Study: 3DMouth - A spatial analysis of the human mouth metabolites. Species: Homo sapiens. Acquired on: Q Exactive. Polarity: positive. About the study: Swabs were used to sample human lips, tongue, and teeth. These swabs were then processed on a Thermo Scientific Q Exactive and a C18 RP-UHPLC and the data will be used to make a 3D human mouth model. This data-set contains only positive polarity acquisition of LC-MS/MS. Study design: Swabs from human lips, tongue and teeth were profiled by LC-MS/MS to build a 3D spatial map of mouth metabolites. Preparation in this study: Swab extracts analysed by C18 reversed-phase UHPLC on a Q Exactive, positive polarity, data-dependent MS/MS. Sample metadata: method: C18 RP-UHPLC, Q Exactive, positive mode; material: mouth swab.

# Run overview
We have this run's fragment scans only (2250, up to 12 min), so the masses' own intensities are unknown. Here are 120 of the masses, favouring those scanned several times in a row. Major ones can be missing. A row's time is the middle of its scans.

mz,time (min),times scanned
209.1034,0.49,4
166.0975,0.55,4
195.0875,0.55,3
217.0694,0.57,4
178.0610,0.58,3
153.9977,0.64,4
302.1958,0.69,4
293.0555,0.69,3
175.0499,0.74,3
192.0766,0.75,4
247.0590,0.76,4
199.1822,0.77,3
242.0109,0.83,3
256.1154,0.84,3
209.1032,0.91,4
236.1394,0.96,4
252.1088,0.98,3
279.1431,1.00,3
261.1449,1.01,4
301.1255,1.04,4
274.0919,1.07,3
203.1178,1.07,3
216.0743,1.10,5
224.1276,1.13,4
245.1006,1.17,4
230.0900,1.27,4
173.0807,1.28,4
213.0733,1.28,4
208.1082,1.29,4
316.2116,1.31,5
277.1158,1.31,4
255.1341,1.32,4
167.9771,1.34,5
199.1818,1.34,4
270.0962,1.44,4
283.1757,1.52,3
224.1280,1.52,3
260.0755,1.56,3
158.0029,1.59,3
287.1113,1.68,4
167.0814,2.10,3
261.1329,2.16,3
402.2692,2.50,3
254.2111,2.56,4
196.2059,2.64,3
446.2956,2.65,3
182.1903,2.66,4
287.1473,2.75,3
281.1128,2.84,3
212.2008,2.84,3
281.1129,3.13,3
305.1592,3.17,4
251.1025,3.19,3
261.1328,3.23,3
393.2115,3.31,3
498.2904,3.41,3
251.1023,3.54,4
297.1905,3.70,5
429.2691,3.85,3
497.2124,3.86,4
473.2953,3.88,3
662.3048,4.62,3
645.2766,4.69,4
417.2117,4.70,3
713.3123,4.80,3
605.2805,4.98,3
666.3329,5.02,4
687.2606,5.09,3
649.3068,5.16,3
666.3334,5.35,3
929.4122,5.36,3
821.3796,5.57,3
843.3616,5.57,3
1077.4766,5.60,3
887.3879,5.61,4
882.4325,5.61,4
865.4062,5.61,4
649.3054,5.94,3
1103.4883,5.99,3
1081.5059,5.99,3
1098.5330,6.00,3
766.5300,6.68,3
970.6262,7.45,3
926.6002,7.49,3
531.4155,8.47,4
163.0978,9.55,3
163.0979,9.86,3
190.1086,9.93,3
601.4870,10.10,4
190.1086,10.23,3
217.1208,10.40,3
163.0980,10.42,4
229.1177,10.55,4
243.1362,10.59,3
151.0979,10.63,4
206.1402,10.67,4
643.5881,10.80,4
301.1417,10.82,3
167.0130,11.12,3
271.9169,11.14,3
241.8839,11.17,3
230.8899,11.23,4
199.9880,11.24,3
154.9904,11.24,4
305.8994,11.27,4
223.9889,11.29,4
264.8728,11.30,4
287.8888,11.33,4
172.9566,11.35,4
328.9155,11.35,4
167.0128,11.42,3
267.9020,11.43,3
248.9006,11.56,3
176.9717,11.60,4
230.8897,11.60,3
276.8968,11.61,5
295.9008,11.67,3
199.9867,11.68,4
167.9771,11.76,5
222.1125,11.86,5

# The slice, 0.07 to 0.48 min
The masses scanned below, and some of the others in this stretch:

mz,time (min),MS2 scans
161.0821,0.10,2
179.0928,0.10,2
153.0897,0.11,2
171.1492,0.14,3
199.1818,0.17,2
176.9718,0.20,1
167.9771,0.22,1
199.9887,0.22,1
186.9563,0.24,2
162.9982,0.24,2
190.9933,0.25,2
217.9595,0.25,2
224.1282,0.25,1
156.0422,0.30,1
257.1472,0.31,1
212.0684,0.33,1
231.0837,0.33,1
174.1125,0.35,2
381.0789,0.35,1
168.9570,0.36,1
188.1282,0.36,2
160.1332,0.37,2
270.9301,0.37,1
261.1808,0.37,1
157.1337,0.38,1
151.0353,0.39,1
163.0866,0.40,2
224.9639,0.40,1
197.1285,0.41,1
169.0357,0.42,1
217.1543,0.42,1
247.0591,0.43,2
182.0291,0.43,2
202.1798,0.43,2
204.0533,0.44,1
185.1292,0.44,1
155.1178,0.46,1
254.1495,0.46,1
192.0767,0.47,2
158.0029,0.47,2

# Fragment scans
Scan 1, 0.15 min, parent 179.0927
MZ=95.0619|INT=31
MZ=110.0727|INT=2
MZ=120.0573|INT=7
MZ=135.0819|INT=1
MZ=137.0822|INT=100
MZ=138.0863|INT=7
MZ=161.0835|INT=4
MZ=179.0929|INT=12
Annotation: Likely formula C8H10N4O ([M+H]+, ion C8H11N4O+). Estimated probability 0.91.
Peaks: m/z 179.0929 C8H11N4O+ precursor; m/z 137.0822 C6H9N4+ (loss of C2H2O); m/z 95.0619 C5H7N2+ (loss of C3H4N2O)

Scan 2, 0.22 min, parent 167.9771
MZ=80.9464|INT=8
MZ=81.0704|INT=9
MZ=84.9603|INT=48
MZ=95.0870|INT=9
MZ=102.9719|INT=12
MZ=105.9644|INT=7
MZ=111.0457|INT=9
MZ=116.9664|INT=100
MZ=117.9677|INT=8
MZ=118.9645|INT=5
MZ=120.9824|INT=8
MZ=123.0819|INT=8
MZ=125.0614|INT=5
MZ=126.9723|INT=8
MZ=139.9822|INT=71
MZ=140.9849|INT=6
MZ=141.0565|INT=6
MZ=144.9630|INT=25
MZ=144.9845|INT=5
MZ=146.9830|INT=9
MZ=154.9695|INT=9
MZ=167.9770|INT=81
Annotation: Reads as inorganic or metal-containing ion. Estimated probability 0.80.

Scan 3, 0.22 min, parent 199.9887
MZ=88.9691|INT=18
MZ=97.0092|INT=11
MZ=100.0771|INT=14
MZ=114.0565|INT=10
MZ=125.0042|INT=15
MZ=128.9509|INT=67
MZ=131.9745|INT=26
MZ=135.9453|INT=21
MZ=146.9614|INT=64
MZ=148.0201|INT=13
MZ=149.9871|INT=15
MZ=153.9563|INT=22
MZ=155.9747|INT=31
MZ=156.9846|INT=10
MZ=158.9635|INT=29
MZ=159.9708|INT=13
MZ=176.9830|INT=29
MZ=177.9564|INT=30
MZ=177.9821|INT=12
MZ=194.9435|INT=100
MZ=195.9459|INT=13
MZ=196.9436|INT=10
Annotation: Reads as inorganic or metal-containing ion. Estimated probability 0.80.

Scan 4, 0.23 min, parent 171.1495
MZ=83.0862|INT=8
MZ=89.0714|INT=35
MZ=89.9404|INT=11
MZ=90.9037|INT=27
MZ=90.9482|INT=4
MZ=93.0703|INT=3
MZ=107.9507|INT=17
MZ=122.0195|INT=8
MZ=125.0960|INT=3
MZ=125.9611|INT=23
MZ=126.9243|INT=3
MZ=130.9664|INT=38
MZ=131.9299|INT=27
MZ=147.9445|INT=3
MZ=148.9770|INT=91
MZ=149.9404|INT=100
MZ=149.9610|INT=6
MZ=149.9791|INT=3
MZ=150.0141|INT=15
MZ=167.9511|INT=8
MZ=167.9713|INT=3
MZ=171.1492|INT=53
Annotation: Ion formula probably C9H19N2O+. A better scan would help confirm this. Some main peaks are unassigned, so the spectrum may be mixed.

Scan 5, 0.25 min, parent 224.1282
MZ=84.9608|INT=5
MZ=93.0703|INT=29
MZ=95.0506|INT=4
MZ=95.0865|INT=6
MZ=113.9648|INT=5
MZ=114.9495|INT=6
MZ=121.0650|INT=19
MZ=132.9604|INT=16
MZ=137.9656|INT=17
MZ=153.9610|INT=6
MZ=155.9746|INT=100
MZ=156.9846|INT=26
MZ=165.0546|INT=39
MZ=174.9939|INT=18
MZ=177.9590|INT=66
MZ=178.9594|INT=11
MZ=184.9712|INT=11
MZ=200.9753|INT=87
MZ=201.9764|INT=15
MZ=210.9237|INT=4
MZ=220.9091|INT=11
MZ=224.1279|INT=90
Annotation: Ion formula C12H18NO3+; adduct and structure open. A better scan would help confirm this. Some main peaks are unassigned, so the spectrum may be mixed.

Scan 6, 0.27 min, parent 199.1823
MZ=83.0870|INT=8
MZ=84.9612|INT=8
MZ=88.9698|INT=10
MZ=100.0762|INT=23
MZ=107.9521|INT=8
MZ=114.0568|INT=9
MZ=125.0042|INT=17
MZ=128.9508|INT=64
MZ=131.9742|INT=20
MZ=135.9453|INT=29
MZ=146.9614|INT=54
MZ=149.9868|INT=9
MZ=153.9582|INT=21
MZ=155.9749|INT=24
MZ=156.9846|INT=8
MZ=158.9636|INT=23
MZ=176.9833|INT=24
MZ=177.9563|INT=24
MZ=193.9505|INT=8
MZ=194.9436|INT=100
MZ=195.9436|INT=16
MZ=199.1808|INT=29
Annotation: Reads as inorganic or metal-containing ion. A better scan would help confirm this. Estimated probability 0.74.

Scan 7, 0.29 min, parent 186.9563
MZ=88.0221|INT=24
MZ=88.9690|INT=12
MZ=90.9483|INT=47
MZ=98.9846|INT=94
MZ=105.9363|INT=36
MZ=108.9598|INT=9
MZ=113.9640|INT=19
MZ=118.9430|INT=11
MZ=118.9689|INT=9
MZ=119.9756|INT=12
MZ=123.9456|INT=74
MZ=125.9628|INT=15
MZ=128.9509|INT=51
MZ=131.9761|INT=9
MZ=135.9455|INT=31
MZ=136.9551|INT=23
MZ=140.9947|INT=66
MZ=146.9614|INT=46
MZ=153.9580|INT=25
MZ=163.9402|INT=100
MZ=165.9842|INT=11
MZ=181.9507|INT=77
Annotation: Reads as inorganic or metal-containing ion. Estimated probability 0.80.

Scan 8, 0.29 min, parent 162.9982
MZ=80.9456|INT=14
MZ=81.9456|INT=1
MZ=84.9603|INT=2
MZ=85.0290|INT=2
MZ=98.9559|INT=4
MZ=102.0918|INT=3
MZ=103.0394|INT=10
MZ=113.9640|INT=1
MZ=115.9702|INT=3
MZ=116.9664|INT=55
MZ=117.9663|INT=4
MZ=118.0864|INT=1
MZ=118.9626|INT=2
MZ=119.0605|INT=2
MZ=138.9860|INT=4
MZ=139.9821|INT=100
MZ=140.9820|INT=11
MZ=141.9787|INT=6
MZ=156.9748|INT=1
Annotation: Reads as inorganic or metal-containing ion. Estimated probability 0.80.

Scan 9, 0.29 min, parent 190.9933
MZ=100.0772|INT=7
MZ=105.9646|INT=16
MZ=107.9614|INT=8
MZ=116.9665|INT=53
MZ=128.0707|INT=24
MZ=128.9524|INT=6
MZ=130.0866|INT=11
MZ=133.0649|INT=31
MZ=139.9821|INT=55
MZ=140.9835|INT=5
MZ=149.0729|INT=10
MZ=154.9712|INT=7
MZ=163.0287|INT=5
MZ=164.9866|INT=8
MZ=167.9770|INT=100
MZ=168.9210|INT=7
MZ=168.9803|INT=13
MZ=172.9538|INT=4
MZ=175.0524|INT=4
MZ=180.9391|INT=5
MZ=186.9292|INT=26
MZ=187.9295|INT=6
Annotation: Reads as inorganic or metal-containing ion. Estimated probability 0.80.

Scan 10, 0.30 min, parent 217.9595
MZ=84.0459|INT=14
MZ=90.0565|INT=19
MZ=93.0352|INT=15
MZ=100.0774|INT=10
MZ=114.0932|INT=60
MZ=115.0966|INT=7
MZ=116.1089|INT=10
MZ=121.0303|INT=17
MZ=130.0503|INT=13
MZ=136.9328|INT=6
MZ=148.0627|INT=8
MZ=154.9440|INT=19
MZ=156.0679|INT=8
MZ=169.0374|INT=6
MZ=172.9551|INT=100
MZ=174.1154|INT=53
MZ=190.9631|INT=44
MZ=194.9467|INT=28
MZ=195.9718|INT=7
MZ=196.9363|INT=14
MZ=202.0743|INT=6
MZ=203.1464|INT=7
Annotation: Reads as inorganic or metal-containing ion. A better scan would help confirm this. Estimated probability 0.78.

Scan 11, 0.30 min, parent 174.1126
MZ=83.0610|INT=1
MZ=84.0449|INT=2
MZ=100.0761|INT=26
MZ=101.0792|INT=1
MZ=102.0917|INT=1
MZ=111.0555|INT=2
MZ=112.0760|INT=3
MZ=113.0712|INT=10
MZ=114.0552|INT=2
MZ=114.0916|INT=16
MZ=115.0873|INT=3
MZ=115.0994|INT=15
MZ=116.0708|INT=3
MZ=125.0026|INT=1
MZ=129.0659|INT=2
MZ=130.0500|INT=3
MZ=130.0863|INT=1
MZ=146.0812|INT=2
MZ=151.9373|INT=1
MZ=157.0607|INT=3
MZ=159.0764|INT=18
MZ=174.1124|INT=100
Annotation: Ion formula C8H16NO3+; adduct and structure open. Estimated probability 1.00.
Possible structures for C8H15NO3 [M+H]+ (probability): 0.12 CC(=O)CC(C)NC(C)C(=O)O; 0.88 something else
Peaks: m/z 174.1124 C8H16NO3+ precursor; m/z 146.0812 C6H12NO3+ (loss of C2H4); m/z 130.0500 C5H8NO3+ (loss of C3H8); m/z 116.0708 C5H10NO2+ (loss of C3H6O); m/z 114.0916 C6H12NO+ (loss of C2H4O2); m/z 114.0552 C5H8NO2+ (loss of C3H8O); m/z 112.0760 C6H10NO+ (loss of C2H6O2); m/z 100.0761 C5H10NO+ (loss of C3H6O2); m/z 84.0449 C4H6NO+ (loss of C4H10O2)

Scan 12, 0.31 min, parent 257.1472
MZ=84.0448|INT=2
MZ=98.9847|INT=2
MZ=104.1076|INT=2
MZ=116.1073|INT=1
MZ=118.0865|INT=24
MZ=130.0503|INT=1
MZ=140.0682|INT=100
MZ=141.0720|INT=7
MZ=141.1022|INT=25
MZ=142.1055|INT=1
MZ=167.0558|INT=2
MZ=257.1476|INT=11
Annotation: Ion formula probably C10H22N2NaO4+. Estimated probability 0.84.
Peaks: m/z 257.1476 C10H22N2NaO4+ precursor; m/z 141.1022 C7H13N2O+; m/z 140.0682 C5H11NNaO2+; m/z 118.0865 C5H12NO2+

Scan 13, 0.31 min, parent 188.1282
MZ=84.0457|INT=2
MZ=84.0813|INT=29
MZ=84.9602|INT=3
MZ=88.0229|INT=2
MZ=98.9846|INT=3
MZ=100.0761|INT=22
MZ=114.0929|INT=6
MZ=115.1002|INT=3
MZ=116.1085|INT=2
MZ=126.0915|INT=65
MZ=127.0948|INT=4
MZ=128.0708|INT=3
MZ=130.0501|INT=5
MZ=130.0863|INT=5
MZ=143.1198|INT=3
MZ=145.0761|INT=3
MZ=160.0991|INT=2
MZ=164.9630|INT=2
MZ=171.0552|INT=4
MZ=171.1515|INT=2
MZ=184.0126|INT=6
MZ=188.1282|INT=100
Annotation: Ion formula C9H18NO3+; adduct and structure open. Estimated probability 0.99.
Peaks: m/z 188.1282 C9H18NO3+ precursor; m/z 130.0863 C6H12NO2+ (loss of C3H6O); m/z 130.0501 C5H8NO3+ (loss of C4H10); m/z 128.0708 C6H10NO2+ (loss of C3H8O); m/z 126.0915 C7H12NO+ (loss of C2H6O2); m/z 114.0929 C6H12NO+ (loss of C3H6O2); m/z 100.0761 C5H10NO+ (loss of C4H8O2); m/z 84.0813 C5H10N+

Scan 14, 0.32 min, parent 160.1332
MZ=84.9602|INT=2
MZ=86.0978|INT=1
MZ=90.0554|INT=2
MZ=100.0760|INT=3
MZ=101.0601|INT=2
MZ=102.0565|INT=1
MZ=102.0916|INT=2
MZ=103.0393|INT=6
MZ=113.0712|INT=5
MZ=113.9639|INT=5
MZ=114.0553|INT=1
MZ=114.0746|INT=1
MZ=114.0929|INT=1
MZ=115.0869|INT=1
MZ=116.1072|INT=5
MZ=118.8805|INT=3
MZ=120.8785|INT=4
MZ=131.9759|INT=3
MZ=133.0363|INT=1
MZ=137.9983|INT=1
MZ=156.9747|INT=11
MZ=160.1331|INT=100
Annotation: Ion formula C8H18NO2+; adduct and structure open.

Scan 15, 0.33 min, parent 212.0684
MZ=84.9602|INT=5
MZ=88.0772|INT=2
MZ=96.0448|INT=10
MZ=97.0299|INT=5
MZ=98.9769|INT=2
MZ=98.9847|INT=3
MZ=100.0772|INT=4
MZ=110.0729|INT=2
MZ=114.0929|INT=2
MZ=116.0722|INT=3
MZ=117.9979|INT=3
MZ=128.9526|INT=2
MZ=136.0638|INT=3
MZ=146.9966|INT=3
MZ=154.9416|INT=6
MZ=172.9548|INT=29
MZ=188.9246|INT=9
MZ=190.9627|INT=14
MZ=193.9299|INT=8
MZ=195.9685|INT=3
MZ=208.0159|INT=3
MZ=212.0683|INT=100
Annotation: Ion formula probably C8H15KNO3+. Another ion of the same compound would help confirm this.

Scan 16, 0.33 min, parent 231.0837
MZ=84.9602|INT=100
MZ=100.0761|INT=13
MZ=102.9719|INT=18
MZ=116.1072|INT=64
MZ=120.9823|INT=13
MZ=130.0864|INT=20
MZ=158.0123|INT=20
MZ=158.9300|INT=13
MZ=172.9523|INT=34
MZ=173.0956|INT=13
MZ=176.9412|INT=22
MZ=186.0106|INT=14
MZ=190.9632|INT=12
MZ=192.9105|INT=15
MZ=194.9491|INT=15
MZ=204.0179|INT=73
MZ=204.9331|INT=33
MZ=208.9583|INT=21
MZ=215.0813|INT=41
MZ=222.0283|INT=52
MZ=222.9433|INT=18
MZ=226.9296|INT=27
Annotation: Not annotated.

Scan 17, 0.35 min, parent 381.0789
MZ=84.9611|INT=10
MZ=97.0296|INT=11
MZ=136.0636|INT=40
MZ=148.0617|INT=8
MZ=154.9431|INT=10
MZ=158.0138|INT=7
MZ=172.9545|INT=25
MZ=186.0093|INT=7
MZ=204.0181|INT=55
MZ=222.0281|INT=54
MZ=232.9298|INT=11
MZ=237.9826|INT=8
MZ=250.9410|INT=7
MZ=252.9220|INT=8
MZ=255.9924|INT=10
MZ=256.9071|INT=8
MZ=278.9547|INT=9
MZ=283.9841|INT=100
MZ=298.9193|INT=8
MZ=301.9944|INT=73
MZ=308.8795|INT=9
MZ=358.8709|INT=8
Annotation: Reads as inorganic or metal-containing ion. A better scan would help confirm this. Estimated probability 0.77.

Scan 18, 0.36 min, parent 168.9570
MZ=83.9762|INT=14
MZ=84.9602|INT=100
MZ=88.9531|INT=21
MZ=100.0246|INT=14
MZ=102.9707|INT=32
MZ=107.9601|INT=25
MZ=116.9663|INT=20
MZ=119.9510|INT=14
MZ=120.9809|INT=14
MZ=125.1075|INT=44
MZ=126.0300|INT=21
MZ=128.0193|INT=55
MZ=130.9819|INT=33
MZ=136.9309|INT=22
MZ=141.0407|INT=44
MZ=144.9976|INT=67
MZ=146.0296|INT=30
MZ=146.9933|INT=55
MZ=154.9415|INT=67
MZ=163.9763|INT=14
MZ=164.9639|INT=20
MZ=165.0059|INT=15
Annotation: Reads as metal adduct ion. Estimated probability 0.57.

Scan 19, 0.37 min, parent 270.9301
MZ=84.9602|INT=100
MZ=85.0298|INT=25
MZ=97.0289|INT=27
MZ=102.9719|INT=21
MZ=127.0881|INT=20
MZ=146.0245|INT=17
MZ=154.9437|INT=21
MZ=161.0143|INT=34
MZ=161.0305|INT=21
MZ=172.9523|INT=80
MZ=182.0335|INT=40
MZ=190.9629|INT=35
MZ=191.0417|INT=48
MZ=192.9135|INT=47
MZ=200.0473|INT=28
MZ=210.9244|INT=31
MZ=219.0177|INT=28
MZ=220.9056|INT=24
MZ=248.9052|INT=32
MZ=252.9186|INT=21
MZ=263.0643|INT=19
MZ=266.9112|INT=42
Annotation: Precursor loses H2O to 252.9186, HPO3 to 190.9629, H3PO4 to 172.9523.

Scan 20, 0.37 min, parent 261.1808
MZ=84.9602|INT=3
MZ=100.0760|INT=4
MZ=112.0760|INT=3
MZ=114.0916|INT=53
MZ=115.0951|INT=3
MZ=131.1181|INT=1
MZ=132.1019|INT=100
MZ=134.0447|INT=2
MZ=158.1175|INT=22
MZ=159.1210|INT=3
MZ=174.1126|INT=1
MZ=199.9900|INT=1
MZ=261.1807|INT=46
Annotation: Ion formula probably C12H25N2O4+. Estimated probability 0.85.
Peaks: m/z 261.1807 C12H25N2O4+ precursor; m/z 158.1175 C8H16NO2+; m/z 132.1019 C6H14NO2+; m/z 114.0916 C6H12NO+; m/z 100.0760 C5H10NO+

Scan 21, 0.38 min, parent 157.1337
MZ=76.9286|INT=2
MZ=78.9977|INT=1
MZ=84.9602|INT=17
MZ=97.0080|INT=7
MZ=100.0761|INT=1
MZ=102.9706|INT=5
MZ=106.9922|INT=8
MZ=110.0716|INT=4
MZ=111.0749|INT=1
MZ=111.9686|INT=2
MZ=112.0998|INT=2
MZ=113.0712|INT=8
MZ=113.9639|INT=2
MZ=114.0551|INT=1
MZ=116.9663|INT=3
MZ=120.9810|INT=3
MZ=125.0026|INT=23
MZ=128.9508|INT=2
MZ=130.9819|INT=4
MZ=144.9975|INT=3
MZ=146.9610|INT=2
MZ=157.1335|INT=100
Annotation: Ion formula probably C8H17N2O+. A better scan would help confirm this.

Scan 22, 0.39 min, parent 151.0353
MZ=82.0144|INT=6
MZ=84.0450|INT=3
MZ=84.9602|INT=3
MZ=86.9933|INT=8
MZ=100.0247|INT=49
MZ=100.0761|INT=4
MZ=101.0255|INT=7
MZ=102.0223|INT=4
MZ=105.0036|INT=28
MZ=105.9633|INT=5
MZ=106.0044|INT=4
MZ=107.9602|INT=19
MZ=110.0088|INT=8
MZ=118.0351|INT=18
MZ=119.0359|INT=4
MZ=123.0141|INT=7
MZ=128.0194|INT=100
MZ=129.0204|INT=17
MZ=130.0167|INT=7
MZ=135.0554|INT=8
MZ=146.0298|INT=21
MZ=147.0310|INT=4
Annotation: Likely magnesium adduct ion: MgC5H7N2O2+. Estimated probability 0.79.

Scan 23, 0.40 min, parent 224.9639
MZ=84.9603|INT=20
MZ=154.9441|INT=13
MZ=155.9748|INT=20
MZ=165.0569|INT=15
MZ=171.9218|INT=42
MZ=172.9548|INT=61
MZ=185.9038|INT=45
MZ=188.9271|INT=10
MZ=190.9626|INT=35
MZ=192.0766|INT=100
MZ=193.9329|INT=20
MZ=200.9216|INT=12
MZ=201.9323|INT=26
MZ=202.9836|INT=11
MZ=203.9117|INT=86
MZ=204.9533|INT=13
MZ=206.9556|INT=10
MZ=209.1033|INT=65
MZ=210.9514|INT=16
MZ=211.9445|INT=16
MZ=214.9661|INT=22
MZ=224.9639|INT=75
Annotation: Reads as inorganic or metal-containing ion. Estimated probability 0.80.

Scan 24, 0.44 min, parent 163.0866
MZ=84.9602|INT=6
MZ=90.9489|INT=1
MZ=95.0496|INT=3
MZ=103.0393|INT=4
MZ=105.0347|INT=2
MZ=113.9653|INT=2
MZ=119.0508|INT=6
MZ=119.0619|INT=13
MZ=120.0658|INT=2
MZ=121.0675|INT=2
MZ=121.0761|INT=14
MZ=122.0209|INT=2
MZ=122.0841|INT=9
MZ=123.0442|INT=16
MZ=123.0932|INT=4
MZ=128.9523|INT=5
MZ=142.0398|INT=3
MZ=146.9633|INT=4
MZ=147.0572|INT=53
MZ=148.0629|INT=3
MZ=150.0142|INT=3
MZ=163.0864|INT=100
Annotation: Ion formula C9H11N2O+; adduct and structure open.

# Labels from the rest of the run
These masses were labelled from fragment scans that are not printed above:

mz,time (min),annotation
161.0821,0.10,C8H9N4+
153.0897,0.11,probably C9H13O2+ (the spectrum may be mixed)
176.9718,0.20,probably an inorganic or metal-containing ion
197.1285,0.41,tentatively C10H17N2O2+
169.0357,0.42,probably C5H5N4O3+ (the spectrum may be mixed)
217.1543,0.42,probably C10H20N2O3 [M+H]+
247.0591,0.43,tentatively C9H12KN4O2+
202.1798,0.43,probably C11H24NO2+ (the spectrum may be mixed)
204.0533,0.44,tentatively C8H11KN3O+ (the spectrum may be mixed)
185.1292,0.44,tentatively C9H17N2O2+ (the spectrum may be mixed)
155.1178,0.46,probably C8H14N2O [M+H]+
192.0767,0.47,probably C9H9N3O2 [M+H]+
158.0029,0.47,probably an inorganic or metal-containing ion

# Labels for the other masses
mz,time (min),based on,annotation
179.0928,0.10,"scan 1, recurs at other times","probably C8H10N4O [M+H]+ (perhaps background, or a peak's tail)"
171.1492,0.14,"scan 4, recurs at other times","tentatively C9H19N2O+ (the spectrum may be mixed) (perhaps background, or a peak's tail)"
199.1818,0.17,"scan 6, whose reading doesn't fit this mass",unknown
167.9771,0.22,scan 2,probably an inorganic or metal-containing ion
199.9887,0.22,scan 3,probably an inorganic or metal-containing ion
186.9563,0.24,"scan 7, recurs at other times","probably an inorganic or metal-containing ion (perhaps background, or a peak's tail)"
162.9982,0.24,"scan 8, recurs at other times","probably an inorganic or metal-containing ion (perhaps background, or a peak's tail)"
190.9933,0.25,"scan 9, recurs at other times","probably an inorganic or metal-containing ion (perhaps background, or a peak's tail)"
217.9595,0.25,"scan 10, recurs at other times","probably an inorganic or metal-containing ion (perhaps background, or a peak's tail)"
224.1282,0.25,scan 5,probably C12H18NO3+ (the spectrum may be mixed)
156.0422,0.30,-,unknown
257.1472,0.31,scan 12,tentatively C10H22N2NaO4+
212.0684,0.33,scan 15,tentatively C8H15KNO3+
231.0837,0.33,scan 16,unknown
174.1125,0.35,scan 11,C8H16NO3+
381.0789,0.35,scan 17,probably an inorganic or metal-containing ion
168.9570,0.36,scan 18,probably a metal adduct ion
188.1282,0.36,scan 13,C9H18NO3+
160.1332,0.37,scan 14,probably C8H18NO2+
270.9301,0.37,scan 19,unknown
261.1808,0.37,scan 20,tentatively C12H25N2O4+
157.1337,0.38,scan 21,tentatively C8H17N2O+
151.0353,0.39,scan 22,probably a magnesium adduct ion
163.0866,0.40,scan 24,probably C9H11N2O+
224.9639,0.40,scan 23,probably an inorganic or metal-containing ion
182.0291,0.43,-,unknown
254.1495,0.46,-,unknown